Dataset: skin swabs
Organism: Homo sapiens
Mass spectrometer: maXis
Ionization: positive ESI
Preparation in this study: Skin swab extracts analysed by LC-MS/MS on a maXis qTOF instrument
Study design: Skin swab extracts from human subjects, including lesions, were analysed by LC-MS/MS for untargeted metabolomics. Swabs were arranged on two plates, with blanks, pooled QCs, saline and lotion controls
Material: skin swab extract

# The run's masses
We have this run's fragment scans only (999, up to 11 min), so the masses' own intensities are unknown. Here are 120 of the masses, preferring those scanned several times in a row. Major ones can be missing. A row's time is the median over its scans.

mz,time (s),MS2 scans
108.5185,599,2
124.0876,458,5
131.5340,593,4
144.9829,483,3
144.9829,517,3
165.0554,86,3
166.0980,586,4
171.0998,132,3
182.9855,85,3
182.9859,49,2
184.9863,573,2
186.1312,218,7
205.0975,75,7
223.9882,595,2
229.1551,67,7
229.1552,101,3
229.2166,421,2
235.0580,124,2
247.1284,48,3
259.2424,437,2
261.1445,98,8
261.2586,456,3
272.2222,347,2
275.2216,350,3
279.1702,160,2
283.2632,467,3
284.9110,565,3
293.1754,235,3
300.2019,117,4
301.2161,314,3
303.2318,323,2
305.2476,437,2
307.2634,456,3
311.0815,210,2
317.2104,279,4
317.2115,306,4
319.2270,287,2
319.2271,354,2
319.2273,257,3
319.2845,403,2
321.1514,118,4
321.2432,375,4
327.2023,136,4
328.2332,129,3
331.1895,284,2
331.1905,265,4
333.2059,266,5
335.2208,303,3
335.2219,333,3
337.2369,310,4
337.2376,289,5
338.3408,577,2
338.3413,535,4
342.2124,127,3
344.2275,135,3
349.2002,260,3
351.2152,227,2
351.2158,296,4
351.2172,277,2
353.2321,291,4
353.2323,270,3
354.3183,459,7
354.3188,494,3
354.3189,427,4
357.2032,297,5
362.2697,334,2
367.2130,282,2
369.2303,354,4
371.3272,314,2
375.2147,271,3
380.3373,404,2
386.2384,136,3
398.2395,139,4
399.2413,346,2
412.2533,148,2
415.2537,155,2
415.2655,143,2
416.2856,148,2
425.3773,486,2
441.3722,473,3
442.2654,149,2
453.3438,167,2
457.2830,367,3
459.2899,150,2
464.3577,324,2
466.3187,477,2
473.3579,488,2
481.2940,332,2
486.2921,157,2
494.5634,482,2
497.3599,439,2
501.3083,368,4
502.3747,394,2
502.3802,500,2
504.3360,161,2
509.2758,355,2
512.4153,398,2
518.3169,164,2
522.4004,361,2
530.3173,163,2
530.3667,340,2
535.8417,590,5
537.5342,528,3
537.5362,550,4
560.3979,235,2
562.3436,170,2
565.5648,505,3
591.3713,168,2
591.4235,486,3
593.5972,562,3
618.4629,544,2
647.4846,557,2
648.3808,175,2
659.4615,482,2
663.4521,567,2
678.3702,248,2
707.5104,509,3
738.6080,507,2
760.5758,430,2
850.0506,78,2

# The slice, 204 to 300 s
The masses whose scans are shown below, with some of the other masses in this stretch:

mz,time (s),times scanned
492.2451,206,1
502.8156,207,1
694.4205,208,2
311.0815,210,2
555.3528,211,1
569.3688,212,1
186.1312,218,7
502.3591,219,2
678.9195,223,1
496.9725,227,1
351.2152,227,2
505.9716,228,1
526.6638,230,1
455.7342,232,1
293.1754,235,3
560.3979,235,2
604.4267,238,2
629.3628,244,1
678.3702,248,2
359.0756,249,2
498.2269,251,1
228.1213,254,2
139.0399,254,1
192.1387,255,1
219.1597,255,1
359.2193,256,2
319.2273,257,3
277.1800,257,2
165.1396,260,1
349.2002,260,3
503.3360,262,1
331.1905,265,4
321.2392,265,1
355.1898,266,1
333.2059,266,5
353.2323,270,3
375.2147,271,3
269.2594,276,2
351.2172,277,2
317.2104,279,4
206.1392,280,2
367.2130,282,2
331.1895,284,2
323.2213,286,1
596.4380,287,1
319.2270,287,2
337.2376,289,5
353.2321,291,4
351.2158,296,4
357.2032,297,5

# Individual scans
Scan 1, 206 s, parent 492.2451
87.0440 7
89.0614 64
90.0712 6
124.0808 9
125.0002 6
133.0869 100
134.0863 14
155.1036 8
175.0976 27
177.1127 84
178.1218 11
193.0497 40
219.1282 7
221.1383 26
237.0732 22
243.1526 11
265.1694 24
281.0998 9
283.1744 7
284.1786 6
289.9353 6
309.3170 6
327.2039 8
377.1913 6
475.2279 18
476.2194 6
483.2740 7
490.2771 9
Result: Ion formula probably C22H38NO11+.
Peak assignments:
- 377.1913: C21H29O6+
- 283.1744: C12H27O7+
- 237.0732: C12H13O5+
- 221.1383: C10H21O5+
- 193.0497: C10H9O4+
- 178.1218: C11H16NO+
- 177.1127: C8H17O4+
- 175.0976: C8H15O4+
- 133.0869: C6H13O3+
- 89.0614: C4H9O2+
- 87.0440: C4H7O2+

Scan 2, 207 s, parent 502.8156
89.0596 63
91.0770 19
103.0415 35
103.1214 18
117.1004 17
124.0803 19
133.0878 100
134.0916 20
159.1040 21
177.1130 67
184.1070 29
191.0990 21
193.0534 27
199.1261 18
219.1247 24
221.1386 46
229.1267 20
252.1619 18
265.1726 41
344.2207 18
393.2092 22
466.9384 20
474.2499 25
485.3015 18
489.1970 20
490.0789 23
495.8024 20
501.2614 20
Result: By mass alone: 117.1004 C5H13N2O+, 103.1214 C5H15N2+, 91.0770 C4H11O2+, 89.0596 C4H9O2+. Formula: undetermined. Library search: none.

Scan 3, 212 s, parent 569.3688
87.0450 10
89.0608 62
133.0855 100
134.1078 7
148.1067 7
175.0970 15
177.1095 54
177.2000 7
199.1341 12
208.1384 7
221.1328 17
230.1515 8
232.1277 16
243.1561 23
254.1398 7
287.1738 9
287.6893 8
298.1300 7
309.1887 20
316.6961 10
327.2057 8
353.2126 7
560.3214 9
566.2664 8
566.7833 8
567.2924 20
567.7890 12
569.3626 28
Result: By mass alone: 89.0608 C4H9O2+, 87.0450 C4H7O2+. Formula: undetermined. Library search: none.

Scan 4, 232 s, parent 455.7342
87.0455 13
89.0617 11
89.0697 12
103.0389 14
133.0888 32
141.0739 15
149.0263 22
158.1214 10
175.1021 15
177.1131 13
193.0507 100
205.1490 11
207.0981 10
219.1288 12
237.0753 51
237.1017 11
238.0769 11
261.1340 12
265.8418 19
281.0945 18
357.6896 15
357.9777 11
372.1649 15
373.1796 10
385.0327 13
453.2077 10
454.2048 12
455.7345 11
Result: By mass alone: 89.0697 C3H9N2O+, 87.0455 C4H7O2+. Formula: undetermined. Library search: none.

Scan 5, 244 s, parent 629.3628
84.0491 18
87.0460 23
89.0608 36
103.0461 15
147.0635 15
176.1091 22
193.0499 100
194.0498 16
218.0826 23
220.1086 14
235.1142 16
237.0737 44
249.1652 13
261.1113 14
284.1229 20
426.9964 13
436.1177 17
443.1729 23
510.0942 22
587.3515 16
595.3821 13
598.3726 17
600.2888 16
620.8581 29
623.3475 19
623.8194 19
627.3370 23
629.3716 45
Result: Mass differences fit C2H2O to 587.3515. By mass alone: 89.0608 C4H9O2+. Formula: undetermined. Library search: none.

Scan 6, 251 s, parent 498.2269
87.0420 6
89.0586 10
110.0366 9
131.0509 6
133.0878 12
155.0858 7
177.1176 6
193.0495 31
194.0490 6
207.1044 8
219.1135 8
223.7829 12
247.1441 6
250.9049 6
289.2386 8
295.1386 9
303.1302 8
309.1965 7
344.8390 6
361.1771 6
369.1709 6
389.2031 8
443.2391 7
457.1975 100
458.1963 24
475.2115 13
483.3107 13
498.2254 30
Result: By mass alone: 155.0858 C12H11+, 89.0586 C4H9O2+. Formula: undetermined. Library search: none.

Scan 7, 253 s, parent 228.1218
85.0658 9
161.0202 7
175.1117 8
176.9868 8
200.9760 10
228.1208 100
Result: The ion is C9H19NNaO4+. This ion alone may not settle the call.

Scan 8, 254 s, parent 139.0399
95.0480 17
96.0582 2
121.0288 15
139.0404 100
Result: [M+H]+ of C7H6O3, probably 4-Hydroxybenzoic acid, O=C(O)c1ccc(O)cc1. This scan alone may not settle the call.
Candidates for C7H6O3 [M+H]+, with the chance of each:
- 0.71 4-Hydroxybenzoic acid, O=C(O)c1ccc(O)cc1
- 0.06 3-hydroxybenzoic acid, O=C(O)c1cccc(O)c1
- 0.23 other
Peak assignments:
- 139.0404: C7H7O3+ precursor
- 121.0288: C7H5O2+
- 95.0480: C6H7O+

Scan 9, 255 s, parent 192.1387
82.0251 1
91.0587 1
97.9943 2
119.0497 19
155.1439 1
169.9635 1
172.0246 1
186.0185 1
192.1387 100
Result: The ion is C12H18NO+. Likely class: Benzene and substituted derivatives.
Peak assignments:
- 192.1387: C12H18NO+ precursor
- 119.0497: C8H7O+

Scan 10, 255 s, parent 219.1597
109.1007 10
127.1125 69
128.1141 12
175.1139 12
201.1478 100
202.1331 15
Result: Tentatively the lipid MG 8:0 (C11H22O4, [M+H]+).
Peak assignments:
- 201.1478: C11H21O3+
- 127.1125: C8H15O+
- 109.1007: C8H13+

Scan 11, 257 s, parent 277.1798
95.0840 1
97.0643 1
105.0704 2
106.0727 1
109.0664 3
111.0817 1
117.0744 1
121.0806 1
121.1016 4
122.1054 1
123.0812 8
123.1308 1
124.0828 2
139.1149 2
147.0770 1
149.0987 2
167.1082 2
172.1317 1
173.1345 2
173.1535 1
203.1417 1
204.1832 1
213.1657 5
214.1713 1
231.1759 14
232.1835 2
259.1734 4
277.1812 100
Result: Ion C17H25O3+, likely [M+H]+ of C17H24O3; structure open.
Candidates for C17H24O3 [M+H]+, with the chance of each:
- 0.31 13-Keto-8(14)-Podocarpen-18-oic acid, CC1(C(=O)O)CCCC2(C)C3CCC(=O)C=C3CCC12
- 0.07 CC(C)=C1CC(C)(C(=O)O)C23CCCC12CC(=O)CC3
- 0.03 CC1(C(=O)O)CCC2C(CCC3=CC(=O)CCC32C)C1
- 0.59 other
Peak assignments:
- 277.1812: C17H25O3+ precursor
- 231.1759: C16H23O+
- 213.1657: C16H21+
- 203.1417: C14H19O+
- 173.1535: C10H21O2+
- 167.1082: C10H15O2+
- 123.0812: C8H11O+
- 121.1016: C9H13+
- 111.0817: C7H11O+
- 109.0664: C7H9O+
- 105.0704: C8H9+
- 97.0643: C6H9O+
- 95.0840: C7H11+

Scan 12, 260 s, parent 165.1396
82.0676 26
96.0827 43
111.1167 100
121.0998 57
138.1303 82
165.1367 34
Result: Ion C10H17N2+, likely [M+H]+ of C10H16N2; structure open. This scan alone may not settle the call.
Candidates for C10H16N2 [M+H]+, with the chance of each:
- 0.08 2,5-diisocyano-2,5-dimethylhexane, [C-]#[N+]C(C)(C)CCC(C)(C)[N+]#[C-]
- 0.04 1,8-diisocyanooctane, [C-]#[N+]CCCCCCCC[N+]#[C-]
- 0.88 other
Peak assignments:
- 165.1367: C10H17N2+ precursor
- 121.0998: C9H13+
- 111.1167: C8H15+

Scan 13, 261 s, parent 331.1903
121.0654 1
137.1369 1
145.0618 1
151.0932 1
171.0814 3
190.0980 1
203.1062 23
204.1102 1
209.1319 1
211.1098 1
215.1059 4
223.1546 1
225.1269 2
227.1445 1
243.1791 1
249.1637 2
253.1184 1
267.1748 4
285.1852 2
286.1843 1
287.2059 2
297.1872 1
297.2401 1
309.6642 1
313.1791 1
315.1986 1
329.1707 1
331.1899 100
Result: The ion is C20H27O4+.
Peak assignments:
- 331.1899: C20H27O4+ precursor
- 313.1791: C20H25O3+
- 285.1852: C19H25O2+
- 267.1748: C19H23O+
- 249.1637: C19H21+
- 227.1445: C16H19O+
- 225.1269: C16H17O+
- 215.1059: C14H15O2+
- 211.1098: C15H15O+
- 209.1319: C16H17+
- 203.1062: C13H15O2+
- 171.0814: C12H11O+

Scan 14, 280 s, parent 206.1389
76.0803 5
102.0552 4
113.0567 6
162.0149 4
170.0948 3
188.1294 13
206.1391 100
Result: The ion is C9H20NO4+.
Peak assignments:
- 206.1391: C9H20NO4+ precursor
- 188.1294: C9H18NO3+
- 102.0552: C4H8NO2+

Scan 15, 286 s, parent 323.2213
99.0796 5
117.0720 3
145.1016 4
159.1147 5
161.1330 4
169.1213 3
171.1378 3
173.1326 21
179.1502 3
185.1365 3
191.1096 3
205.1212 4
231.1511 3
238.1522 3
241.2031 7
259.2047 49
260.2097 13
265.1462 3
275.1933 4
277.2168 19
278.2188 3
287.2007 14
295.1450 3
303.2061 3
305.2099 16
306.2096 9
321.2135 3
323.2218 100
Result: Ion formula probably C19H31O4+.
Peak assignments:
- 323.2218: C19H31O4+ precursor
- 305.2099: C19H29O3+
- 287.2007: C19H27O2+
- 277.2168: C18H29O2+
- 265.1462: C15H21O4+
- 259.2047: C18H27O+
- 205.1212: C13H17O2+
- 173.1326: C13H17+
- 171.1378: C10H19O2+
- 169.1213: C10H17O2+
- 161.1330: C12H17+
- 159.1147: C12H15+
- 145.1016: C11H13+
- 99.0796: C6H11O+

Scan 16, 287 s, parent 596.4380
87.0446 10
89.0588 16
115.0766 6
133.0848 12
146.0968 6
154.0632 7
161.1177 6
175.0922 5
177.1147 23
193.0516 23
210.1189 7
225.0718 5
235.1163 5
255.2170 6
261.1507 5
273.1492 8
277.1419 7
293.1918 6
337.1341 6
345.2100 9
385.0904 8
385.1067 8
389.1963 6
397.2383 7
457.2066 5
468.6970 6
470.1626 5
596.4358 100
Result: By mass alone: 89.0588 C4H9O2+, 87.0446 C4H7O2+. Formula: undetermined. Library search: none.

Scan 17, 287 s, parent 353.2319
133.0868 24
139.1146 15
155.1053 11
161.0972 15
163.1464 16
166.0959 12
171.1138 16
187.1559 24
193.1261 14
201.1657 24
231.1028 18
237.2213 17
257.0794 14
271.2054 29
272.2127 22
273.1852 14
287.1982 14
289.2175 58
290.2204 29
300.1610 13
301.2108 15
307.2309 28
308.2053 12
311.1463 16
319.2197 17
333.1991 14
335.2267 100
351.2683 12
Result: Ion C20H33O5+, likely [M+H]+ of C20H32O5; structure open. Some main peaks are unassigned, so the spectrum may be mixed.

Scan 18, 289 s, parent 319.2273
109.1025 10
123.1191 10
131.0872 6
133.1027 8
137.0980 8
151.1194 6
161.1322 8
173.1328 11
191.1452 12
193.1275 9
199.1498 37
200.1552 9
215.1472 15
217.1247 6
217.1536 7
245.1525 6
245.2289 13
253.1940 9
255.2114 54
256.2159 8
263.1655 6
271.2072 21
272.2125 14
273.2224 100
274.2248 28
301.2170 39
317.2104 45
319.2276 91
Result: Ion C20H31O3+, likely [M+H]+ of C20H30O3; structure open.
Candidates for C20H30O3 [M+H]+, with the chance of each:
- 0.13 Steviol, C=C1CC23CCC4C(C)(C(=O)O)CCCC4(C)C2CCC1(O)C3
- 0.04 12-Hydroxyabietic acid, CC(C)C1=CC2=CCC3C(C)(C(=O)O)CCCC3(C)C2CC1O
- 0.04 C=CC1(C)C=C2CCC3C(C)(C(=O)O)CCCC3(C)C2CC1O
- 0.79 other
Peak assignments:
- 319.2276: C20H31O3+ precursor
- 301.2170: C20H29O2+
- 273.2224: C19H29O+
- 271.2072: C19H27O+
- 263.1655: C16H23O3+
- 255.2114: C19H27+
- 253.1940: C19H25+
- 245.2289: C18H29+
- 245.1525: C16H21O2+
- 199.1498: C15H19+
- 173.1328: C13H17+
- 161.1322: C12H17+
- 133.1027: C10H13+
- 131.0872: C10H11+
- 109.1025: C8H13+

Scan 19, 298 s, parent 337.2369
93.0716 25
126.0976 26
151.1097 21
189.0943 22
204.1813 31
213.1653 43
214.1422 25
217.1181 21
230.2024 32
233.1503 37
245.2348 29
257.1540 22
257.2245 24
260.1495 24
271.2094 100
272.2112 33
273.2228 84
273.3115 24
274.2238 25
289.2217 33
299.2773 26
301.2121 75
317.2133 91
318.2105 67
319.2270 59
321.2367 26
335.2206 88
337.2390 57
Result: The ion is C20H33O4+. Some main peaks are unassigned, so the spectrum may be mixed.

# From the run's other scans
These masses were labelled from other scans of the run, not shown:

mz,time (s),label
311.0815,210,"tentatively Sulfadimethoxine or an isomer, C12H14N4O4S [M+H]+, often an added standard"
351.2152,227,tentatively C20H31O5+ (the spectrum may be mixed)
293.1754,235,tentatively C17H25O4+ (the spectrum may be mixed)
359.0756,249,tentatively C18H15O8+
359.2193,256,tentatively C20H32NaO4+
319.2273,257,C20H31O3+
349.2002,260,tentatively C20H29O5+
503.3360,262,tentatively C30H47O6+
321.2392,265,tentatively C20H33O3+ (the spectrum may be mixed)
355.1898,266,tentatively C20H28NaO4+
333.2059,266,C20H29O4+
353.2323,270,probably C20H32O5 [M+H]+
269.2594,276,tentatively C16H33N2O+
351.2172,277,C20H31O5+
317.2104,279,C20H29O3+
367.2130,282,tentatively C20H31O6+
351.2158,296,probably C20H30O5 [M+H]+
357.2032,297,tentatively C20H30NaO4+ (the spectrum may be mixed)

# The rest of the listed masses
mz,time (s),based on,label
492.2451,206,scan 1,tentatively C22H38NO11+
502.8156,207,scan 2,unknown
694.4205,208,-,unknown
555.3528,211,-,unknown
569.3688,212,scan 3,unknown
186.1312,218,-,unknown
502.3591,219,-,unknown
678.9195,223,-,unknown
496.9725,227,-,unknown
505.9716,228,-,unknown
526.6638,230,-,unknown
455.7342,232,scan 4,unknown
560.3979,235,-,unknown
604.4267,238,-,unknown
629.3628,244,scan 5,unknown
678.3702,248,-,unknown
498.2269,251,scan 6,unknown
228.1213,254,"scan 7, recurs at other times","probably C9H19NNaO4+ (perhaps background, or a peak's tail)"
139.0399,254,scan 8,"likely 4-Hydroxybenzoic acid, C7H6O3 [M+H]+"
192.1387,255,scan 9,C12H18NO+
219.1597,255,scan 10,"tentatively MG 8:0, C11H22O4 [M+H]+"
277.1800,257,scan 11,probably C17H24O3 [M+H]+
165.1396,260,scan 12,probably C10H16N2 [M+H]+
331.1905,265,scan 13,C20H27O4+
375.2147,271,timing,probably [M+Na]+ of the molecule that gives 353.2323 (C20H32O5)
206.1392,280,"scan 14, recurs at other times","C9H20NO4+ (perhaps background, or a peak's tail)"
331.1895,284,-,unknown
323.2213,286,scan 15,tentatively C19H31O4+
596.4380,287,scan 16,unknown
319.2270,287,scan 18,probably C20H30O3 [M+H]+
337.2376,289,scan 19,probably C20H33O4+ (the spectrum may be mixed)
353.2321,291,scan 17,probably C20H32O5 [M+H]+ (the spectrum may be mixed)

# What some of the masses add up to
- At 270 s, 2 masses probably come from one molecule, C20H32O5: 353.2323 [M+H]+ and 375.2147 [M+Na]+.